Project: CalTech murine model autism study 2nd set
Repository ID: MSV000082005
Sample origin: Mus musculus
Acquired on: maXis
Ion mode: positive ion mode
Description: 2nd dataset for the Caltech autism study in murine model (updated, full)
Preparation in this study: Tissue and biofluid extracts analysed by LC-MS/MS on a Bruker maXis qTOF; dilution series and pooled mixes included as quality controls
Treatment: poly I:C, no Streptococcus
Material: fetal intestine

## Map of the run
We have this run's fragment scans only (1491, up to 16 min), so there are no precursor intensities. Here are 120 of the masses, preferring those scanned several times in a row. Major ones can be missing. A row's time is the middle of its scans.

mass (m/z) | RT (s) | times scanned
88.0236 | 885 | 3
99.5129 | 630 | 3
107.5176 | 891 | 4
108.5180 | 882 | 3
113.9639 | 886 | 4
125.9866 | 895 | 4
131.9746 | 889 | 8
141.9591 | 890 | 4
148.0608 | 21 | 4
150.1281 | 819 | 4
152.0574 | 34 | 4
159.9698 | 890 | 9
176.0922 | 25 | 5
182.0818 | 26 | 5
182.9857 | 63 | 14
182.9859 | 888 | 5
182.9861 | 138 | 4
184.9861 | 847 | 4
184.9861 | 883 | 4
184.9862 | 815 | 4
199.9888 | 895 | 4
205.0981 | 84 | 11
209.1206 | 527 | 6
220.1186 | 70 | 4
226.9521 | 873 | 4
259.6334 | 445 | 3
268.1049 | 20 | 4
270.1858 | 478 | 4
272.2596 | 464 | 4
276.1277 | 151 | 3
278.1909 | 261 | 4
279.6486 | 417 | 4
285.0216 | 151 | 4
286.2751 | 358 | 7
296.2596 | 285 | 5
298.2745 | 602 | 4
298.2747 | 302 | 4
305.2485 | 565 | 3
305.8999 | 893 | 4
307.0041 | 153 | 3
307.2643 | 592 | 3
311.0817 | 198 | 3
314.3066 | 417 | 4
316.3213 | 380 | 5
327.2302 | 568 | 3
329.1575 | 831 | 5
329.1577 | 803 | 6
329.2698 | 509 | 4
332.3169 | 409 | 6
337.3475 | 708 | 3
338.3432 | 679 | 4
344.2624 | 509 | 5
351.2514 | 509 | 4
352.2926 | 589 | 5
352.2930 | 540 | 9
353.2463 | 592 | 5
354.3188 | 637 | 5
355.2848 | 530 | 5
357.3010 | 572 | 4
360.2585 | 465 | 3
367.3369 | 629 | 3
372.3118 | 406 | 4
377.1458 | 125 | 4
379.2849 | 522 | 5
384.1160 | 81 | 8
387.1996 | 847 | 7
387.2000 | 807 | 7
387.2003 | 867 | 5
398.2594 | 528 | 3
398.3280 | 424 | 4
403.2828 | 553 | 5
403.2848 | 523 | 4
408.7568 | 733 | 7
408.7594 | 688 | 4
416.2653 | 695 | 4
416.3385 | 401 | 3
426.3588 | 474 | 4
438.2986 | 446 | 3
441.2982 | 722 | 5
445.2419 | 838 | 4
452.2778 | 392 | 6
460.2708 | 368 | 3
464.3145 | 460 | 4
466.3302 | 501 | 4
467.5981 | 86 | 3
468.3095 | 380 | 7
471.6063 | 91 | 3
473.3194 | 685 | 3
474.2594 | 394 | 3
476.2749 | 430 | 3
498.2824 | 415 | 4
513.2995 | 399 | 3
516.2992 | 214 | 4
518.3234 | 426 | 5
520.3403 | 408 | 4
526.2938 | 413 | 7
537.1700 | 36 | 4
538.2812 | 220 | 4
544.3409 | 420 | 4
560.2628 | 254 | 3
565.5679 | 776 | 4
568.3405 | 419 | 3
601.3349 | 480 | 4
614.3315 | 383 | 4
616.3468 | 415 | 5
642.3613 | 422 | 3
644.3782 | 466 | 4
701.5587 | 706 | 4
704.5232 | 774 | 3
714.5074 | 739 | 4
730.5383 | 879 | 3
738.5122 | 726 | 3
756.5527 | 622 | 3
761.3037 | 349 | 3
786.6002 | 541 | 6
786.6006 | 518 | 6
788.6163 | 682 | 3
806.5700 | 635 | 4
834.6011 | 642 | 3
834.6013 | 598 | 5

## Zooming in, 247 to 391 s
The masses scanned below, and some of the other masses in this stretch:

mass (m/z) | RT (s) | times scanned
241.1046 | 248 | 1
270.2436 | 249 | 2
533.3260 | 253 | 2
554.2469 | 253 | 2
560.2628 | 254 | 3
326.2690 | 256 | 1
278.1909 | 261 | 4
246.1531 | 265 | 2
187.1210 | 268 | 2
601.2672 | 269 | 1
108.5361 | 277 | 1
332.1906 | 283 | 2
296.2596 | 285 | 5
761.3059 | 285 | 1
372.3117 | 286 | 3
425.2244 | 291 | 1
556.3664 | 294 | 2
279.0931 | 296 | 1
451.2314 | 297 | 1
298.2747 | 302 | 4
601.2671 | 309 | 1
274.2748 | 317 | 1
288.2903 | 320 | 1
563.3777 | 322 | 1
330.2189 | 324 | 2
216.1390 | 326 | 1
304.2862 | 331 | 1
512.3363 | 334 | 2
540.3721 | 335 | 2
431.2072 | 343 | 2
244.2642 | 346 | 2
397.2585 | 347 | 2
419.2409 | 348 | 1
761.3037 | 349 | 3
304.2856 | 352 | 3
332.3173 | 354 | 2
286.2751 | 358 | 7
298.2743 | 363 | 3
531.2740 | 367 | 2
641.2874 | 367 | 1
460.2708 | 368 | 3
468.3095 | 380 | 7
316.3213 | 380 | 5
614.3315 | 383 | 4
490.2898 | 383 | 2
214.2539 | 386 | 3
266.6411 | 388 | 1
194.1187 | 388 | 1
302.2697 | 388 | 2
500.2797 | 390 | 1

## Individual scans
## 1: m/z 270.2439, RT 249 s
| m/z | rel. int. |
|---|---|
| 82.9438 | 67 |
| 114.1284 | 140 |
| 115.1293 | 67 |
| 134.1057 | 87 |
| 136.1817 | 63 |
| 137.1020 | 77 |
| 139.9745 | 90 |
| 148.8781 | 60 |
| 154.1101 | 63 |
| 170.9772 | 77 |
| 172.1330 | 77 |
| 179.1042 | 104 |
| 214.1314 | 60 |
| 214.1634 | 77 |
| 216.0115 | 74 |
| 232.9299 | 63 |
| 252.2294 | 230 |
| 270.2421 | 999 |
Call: Best ion formula, uncertain: C16H32NO2+.

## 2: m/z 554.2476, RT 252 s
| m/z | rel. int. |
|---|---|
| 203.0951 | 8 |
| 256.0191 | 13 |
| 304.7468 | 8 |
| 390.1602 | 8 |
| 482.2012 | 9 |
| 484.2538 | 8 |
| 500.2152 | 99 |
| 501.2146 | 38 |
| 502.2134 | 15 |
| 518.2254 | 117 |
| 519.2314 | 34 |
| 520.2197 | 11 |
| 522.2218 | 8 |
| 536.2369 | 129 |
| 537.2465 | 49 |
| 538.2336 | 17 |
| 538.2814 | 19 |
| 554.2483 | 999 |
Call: Ranked ion formulas (unconfirmed): C27H37N3NaO8+ 0.31; C30H34F2N3O5+ 0.17. Neutral losses: H2O to 536.2369, 2 H2O to 518.2254, 3 H2O to 500.2152.

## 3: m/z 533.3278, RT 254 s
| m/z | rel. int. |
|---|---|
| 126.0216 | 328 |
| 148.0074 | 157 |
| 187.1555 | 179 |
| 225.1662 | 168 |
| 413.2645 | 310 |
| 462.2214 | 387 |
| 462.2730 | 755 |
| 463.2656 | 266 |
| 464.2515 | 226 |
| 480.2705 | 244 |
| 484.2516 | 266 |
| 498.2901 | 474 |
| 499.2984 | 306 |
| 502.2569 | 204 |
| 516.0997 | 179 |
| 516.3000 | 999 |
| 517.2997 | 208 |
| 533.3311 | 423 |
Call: Likely formula C26H45NO7S ([M+NH4]+, ion C26H49N2O7S+).

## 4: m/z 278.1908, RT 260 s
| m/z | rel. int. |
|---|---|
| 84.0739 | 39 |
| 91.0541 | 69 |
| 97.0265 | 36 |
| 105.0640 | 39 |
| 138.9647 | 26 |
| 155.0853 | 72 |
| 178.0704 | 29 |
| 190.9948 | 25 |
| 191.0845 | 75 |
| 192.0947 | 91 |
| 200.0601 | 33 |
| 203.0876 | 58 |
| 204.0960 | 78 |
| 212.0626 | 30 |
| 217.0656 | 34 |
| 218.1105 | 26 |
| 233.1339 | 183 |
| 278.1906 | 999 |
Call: Ion formula C20H24N+; adduct and structure open.

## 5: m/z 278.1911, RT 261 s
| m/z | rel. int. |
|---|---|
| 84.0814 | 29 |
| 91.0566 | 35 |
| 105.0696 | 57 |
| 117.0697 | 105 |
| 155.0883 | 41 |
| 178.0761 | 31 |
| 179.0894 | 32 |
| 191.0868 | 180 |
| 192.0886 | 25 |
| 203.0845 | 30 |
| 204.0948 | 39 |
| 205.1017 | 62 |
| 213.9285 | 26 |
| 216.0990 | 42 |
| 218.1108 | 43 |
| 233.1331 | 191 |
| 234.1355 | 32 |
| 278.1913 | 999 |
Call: Ion formula C20H24N+; adduct and structure open. This scan alone may not settle the call.
Annotated peaks: 278.1913 = C20H24N+ (precursor); 233.1331 = C18H17+ (loss of C2H7N); 205.1017 = C16H13+ (loss of C4H11N); 204.0948 = C16H12+•; 191.0868 = C15H11+ (loss of C5H13N); 117.0697 = C9H9+ (loss of C11H15N); 105.0696 = C8H9+ (loss of C12H15N); 84.0814 = C5H10N+ (loss of C15H14)

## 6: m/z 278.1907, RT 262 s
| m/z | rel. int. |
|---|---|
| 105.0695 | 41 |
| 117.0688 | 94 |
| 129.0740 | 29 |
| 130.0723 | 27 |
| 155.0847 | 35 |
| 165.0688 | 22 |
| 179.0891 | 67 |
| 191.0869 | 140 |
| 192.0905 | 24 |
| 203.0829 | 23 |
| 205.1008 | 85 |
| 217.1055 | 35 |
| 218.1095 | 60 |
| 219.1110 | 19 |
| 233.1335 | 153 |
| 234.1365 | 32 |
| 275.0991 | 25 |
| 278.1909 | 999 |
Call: Ion formula C20H24N+; adduct and structure open.
Annotated peaks: 278.1909 = C20H24N+ (precursor); 233.1335 = C18H17+ (loss of C2H7N); 218.1095 = C17H14+•; 205.1008 = C16H13+ (loss of C4H11N); 191.0869 = C15H11+ (loss of C5H13N); 155.0847 = C12H11+ (loss of C8H13N); 105.0695 = C8H9+ (loss of C12H15N)

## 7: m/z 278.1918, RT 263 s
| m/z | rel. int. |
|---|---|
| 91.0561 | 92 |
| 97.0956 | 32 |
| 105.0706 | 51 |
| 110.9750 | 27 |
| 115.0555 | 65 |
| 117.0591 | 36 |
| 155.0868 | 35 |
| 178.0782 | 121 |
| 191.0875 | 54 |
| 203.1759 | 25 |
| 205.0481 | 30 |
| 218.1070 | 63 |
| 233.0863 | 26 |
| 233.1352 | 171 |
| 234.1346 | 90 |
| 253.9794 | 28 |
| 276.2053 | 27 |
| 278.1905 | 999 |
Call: Best ion formula, uncertain: C20H24N+.

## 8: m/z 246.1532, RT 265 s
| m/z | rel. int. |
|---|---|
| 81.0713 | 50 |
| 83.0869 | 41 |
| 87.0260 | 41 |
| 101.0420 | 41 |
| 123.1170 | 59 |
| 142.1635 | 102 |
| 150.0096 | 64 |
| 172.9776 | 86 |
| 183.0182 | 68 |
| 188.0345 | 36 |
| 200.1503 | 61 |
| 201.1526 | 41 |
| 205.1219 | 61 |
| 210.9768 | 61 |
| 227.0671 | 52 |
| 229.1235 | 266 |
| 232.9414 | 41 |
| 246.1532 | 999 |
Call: Best ion formula, uncertain: C12H24NO2S+. This scan alone may not settle the call.

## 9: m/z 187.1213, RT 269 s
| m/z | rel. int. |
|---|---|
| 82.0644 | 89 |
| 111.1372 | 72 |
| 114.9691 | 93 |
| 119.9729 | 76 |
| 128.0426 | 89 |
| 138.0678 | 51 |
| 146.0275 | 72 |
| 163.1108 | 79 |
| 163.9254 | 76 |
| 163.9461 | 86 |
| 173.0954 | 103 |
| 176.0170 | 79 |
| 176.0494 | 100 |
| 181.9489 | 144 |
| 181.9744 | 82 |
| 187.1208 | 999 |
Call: Ion formula C10H16N2Na+; adduct and structure open. This ion alone may not settle the call.

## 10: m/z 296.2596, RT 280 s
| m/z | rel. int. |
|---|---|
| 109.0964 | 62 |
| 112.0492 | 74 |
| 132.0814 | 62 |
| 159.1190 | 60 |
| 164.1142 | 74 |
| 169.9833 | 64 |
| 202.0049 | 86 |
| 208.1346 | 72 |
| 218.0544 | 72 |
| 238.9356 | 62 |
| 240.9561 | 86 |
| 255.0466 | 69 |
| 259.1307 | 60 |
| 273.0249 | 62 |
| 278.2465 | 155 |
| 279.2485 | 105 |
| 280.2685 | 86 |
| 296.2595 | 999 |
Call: Best ion formula, uncertain: C18H34NO2+.

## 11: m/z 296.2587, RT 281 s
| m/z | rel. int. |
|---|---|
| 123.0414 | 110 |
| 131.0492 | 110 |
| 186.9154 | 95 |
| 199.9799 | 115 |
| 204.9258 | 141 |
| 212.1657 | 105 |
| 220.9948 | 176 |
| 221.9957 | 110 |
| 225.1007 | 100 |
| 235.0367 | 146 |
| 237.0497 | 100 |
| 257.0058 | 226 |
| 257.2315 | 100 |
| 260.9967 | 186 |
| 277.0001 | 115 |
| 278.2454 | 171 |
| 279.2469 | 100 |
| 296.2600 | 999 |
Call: Best ion formula, uncertain: C18H34NO2+. Some main peaks are unassigned, so the spectrum may be mixed.

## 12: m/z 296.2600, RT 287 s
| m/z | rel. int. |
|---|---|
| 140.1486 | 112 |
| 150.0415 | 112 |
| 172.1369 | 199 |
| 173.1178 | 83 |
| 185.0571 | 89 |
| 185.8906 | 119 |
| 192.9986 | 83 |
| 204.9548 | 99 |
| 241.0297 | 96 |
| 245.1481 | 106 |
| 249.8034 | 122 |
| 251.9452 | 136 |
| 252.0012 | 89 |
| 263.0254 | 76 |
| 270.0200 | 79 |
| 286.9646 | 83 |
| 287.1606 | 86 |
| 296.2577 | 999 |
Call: Best ion formula, uncertain: C18H34NO2+. This scan alone may not settle the call.

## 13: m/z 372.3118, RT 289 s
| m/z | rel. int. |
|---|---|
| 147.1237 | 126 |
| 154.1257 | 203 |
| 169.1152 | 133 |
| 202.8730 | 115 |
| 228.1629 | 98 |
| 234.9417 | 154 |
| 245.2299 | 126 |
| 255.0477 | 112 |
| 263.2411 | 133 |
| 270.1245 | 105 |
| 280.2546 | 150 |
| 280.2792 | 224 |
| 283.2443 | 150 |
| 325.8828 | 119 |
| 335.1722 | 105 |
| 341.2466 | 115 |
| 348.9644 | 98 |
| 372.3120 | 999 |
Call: Best ion formula, uncertain: C21H42NO4+. This scan alone may not settle the call. Some main peaks are unassigned, so the spectrum may be mixed.

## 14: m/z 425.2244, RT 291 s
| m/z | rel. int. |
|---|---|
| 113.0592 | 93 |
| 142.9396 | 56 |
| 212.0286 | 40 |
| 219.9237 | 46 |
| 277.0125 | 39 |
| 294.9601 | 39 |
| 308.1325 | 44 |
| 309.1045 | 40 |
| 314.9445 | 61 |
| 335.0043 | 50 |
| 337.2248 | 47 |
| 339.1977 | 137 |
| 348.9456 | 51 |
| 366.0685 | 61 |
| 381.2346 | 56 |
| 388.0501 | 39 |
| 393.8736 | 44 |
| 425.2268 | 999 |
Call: Neutral losses: CO2 to 381.2346.

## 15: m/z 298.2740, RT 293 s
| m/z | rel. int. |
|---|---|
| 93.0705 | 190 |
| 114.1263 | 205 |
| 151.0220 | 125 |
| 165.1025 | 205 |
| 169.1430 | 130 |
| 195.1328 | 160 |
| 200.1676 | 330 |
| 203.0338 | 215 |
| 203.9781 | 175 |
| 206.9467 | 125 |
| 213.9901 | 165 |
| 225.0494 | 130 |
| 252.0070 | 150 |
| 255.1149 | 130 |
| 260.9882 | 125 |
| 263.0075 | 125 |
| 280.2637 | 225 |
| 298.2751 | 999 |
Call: Best ion formula, uncertain: C18H36NO2+. Some main peaks are unassigned, so the spectrum may be mixed.

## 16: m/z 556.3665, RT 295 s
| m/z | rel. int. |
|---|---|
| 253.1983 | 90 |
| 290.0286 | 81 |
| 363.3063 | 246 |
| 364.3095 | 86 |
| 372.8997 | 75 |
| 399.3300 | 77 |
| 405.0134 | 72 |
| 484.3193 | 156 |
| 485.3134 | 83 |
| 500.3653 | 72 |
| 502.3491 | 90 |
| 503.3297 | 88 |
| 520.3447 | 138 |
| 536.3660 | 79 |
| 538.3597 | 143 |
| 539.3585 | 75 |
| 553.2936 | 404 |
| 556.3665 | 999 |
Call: Neutral losses: 2 H2O to 520.3447.

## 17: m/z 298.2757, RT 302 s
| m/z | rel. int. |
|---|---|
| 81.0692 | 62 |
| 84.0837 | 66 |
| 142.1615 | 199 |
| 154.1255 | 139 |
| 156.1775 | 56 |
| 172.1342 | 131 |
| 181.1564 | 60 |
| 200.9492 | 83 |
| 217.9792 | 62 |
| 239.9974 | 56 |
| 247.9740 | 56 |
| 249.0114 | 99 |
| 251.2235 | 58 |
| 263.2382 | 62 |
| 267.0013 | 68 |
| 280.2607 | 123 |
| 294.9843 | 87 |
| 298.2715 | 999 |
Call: Neutral losses: H2O + NH3 to 263.2382. By mass alone: 172.1342 C9H18NO2+, 81.0692 C6H9+.

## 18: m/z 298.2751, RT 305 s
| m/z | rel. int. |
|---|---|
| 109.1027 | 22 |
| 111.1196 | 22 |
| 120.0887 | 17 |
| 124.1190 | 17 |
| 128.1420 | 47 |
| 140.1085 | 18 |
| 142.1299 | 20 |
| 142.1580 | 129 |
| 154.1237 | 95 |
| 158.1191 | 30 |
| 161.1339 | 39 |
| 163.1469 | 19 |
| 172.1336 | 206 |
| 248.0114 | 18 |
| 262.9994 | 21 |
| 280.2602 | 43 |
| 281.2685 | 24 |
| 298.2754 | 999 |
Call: Ion formula C18H36NO2+; adduct and structure open.

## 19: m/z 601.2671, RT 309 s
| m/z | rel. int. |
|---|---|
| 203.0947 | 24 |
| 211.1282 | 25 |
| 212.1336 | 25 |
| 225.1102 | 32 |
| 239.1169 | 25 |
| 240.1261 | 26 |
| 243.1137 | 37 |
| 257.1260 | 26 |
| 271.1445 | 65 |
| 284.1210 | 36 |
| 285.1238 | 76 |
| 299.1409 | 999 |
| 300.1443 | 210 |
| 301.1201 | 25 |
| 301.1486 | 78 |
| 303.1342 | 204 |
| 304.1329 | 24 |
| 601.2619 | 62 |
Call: Ion formula C33H37N4O7+; adduct and structure open. Class: Tetrapyrroles and derivatives.
Annotated peaks: 601.2619 = C33H37N4O7+ (precursor); 303.1342 = C16H19N2O4+; 299.1409 = C17H19N2O3+; 285.1238 = C16H17N2O3+; 271.1445 = C16H19N2O2+

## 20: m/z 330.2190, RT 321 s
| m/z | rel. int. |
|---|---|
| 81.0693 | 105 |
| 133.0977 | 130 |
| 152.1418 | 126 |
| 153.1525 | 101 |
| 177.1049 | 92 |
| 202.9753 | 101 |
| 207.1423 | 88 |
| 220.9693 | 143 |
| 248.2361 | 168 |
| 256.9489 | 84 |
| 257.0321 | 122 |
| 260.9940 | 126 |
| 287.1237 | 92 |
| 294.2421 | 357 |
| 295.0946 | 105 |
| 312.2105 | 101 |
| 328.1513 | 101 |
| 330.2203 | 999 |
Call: Neutral losses: HCl to 294.2421. By mass alone: 81.0693 C6H9+.

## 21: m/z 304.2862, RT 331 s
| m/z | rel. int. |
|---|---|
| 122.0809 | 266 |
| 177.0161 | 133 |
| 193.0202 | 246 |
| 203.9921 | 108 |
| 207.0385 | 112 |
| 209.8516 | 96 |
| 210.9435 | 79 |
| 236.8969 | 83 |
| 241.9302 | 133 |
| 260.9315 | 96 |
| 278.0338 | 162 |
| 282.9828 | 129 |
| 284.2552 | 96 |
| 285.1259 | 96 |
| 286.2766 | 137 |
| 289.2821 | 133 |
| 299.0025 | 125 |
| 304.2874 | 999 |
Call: Neutral losses: H2O to 286.2766. By mass alone: 122.0809 C4H12NO3+.

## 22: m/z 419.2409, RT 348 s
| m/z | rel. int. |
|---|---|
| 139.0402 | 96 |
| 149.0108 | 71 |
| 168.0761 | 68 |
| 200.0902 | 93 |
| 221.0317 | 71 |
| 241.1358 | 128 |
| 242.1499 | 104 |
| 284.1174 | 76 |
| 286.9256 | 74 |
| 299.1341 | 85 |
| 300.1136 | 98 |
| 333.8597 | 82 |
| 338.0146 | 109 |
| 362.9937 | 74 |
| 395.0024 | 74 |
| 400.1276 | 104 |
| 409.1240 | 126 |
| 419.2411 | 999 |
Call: Ion formula C22H36NaO6+; adduct and structure open. This ion alone may not settle the call.

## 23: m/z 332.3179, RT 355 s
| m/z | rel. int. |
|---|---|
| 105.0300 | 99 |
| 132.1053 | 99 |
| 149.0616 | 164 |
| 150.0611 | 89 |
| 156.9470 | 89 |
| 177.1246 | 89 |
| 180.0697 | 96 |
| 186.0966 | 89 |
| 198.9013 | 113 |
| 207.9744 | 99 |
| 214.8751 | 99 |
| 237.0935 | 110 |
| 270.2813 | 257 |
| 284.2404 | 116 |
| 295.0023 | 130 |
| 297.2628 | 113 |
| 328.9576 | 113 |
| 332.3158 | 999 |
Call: Best ion formula, uncertain: C19H42NO3+. This scan alone may not settle the call.

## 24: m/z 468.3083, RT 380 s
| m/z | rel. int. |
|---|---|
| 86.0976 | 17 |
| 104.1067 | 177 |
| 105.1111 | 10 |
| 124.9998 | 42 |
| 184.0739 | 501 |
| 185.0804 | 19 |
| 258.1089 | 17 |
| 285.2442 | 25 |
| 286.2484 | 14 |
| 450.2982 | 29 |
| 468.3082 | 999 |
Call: Lipid: LPC 14:0 (C22H46NO7P, [M+H]+). Branching and the place of the chain on the backbone are not determined.
Annotated peaks: 468.3082 = C22H47NO7P+ (precursor); 450.2982 = C22H45NO6P+ (loss of H2O); 285.2442 = C17H33O3+ (loss of C5H14NO4P); 184.0739 = C5H15NO4P+; 124.9998 = C2H6O4P+; 104.1067 = C5H14NO+

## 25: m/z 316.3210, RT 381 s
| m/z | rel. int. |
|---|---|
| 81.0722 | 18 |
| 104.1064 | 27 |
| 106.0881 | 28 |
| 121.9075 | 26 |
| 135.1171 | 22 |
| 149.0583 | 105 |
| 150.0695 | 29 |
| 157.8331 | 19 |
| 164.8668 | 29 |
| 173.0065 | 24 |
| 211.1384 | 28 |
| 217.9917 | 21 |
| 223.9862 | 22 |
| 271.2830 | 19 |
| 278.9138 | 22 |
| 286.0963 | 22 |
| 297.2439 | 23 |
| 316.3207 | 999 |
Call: Best ion formula, uncertain: C19H42NO2+.

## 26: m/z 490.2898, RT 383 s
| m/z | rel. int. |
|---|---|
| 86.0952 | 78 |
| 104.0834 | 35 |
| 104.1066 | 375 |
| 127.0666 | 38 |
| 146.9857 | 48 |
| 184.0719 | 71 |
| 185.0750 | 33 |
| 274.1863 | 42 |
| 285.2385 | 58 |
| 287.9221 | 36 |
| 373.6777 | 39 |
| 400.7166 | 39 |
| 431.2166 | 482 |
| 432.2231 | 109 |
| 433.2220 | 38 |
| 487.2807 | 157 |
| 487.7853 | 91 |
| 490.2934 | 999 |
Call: Comes out with scan 24, and together they fit one molecule, C22H46NO7P, as [M+H]+ there and [M+Na]+ here. A weak lead: LPC 14:0, C22H46NO7P, [M+Na]+.
Annotated peaks: 490.2934 = C22H46NNaO7P+ (precursor); 431.2166 = C19H37NaO7P+ (loss of C3H9N); 104.1066 = C5H14NO+

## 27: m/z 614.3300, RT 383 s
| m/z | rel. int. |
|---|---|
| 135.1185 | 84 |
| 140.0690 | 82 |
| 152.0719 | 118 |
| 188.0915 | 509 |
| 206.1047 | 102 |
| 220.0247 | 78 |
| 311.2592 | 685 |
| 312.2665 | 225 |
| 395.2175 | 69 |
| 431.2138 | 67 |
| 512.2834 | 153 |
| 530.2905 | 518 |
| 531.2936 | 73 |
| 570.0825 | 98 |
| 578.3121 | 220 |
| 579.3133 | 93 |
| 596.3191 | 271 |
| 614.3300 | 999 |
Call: Neutral losses: H2O to 596.3191.

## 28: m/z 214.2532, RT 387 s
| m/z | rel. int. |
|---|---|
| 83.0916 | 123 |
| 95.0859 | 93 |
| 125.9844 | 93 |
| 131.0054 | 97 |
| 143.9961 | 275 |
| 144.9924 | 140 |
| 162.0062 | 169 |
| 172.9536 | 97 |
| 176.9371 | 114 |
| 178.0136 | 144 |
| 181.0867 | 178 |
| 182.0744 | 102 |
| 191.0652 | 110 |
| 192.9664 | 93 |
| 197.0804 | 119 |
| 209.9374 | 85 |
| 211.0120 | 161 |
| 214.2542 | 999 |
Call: Best ion formula, uncertain: C14H32N+. Some main peaks are unassigned, so the spectrum may be mixed.

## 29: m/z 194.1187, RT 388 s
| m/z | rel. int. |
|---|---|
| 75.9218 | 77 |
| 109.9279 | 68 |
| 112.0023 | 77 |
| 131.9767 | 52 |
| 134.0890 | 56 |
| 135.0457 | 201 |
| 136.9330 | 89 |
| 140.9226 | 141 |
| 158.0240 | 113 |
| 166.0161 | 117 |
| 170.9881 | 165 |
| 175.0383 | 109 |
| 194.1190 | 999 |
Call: Best ion formula, uncertain: C11H16NO2+. This scan alone may not settle the call.

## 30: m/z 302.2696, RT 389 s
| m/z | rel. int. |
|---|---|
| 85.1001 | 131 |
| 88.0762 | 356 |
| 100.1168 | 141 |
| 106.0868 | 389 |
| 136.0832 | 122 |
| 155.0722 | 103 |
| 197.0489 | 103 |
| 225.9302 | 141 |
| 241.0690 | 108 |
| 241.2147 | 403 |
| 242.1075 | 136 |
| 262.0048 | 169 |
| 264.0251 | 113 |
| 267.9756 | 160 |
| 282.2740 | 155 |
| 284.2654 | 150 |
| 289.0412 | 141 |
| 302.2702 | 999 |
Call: Likely formula C17H35NO3 ([M+H]+, ion C17H36NO3+).

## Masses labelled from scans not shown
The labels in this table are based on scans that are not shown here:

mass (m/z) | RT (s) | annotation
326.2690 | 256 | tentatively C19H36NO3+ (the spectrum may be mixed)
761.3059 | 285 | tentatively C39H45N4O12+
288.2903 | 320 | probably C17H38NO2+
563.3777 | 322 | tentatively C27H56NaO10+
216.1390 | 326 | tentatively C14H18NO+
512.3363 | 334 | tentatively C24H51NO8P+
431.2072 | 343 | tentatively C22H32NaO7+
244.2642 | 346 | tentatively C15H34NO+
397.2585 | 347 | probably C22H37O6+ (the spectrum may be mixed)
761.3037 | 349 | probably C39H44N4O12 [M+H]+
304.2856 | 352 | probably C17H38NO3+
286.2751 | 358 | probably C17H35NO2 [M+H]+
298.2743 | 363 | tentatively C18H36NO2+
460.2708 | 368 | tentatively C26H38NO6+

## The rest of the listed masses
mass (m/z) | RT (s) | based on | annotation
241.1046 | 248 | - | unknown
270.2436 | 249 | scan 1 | tentatively C16H32NO2+
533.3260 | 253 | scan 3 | probably C26H45NO7S [M+NH4]+
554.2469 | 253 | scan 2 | unknown
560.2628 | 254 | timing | probably [M+2Na-H]+ of the molecule that gives 533.3260 (C26H45NO7S)
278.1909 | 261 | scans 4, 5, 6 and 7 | probably C20H24N+
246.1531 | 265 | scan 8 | tentatively C12H24NO2S+
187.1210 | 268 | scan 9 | probably C10H16N2Na+
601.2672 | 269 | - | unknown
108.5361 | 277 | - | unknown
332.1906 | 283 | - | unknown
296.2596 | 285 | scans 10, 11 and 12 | tentatively C18H34NO2+
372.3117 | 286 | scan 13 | tentatively C21H42NO4+ (the spectrum may be mixed)
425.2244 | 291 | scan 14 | unknown
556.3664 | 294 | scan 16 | unknown
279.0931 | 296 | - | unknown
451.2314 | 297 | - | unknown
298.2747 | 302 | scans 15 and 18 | tentatively C18H36NO2+ (the spectrum may be mixed)
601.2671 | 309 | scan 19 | C33H37N4O7+
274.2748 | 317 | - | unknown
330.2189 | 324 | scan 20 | unknown
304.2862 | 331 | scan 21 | unknown
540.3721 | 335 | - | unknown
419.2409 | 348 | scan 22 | probably C22H36NaO6+
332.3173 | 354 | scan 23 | tentatively C19H42NO3+
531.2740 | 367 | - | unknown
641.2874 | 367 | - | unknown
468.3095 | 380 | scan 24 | LPC 14:0, C22H46NO7P [M+H]+
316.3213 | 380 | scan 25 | tentatively C19H42NO2+
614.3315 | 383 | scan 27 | unknown
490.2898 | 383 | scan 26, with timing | probably [M+Na]+ of the molecule that gives 468.3095 (LPC 14:0)
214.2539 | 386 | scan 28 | tentatively C14H32N+ (the spectrum may be mixed)
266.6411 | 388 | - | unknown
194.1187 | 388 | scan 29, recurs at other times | tentatively C11H16NO2+ (perhaps background, or a peak's tail)
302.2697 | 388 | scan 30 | probably C17H35NO3 [M+H]+
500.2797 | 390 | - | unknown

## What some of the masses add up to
- At 253 s, 2 masses probably come from one molecule, C26H45NO7S: 533.3260 [M+NH4]+ and 560.2628 [M+2Na-H]+.
- At 380 s, 2 masses probably come from one molecule, LPC 14:0 (C22H46NO7P): 468.3095 [M+H]+ and 490.2898 [M+Na]+.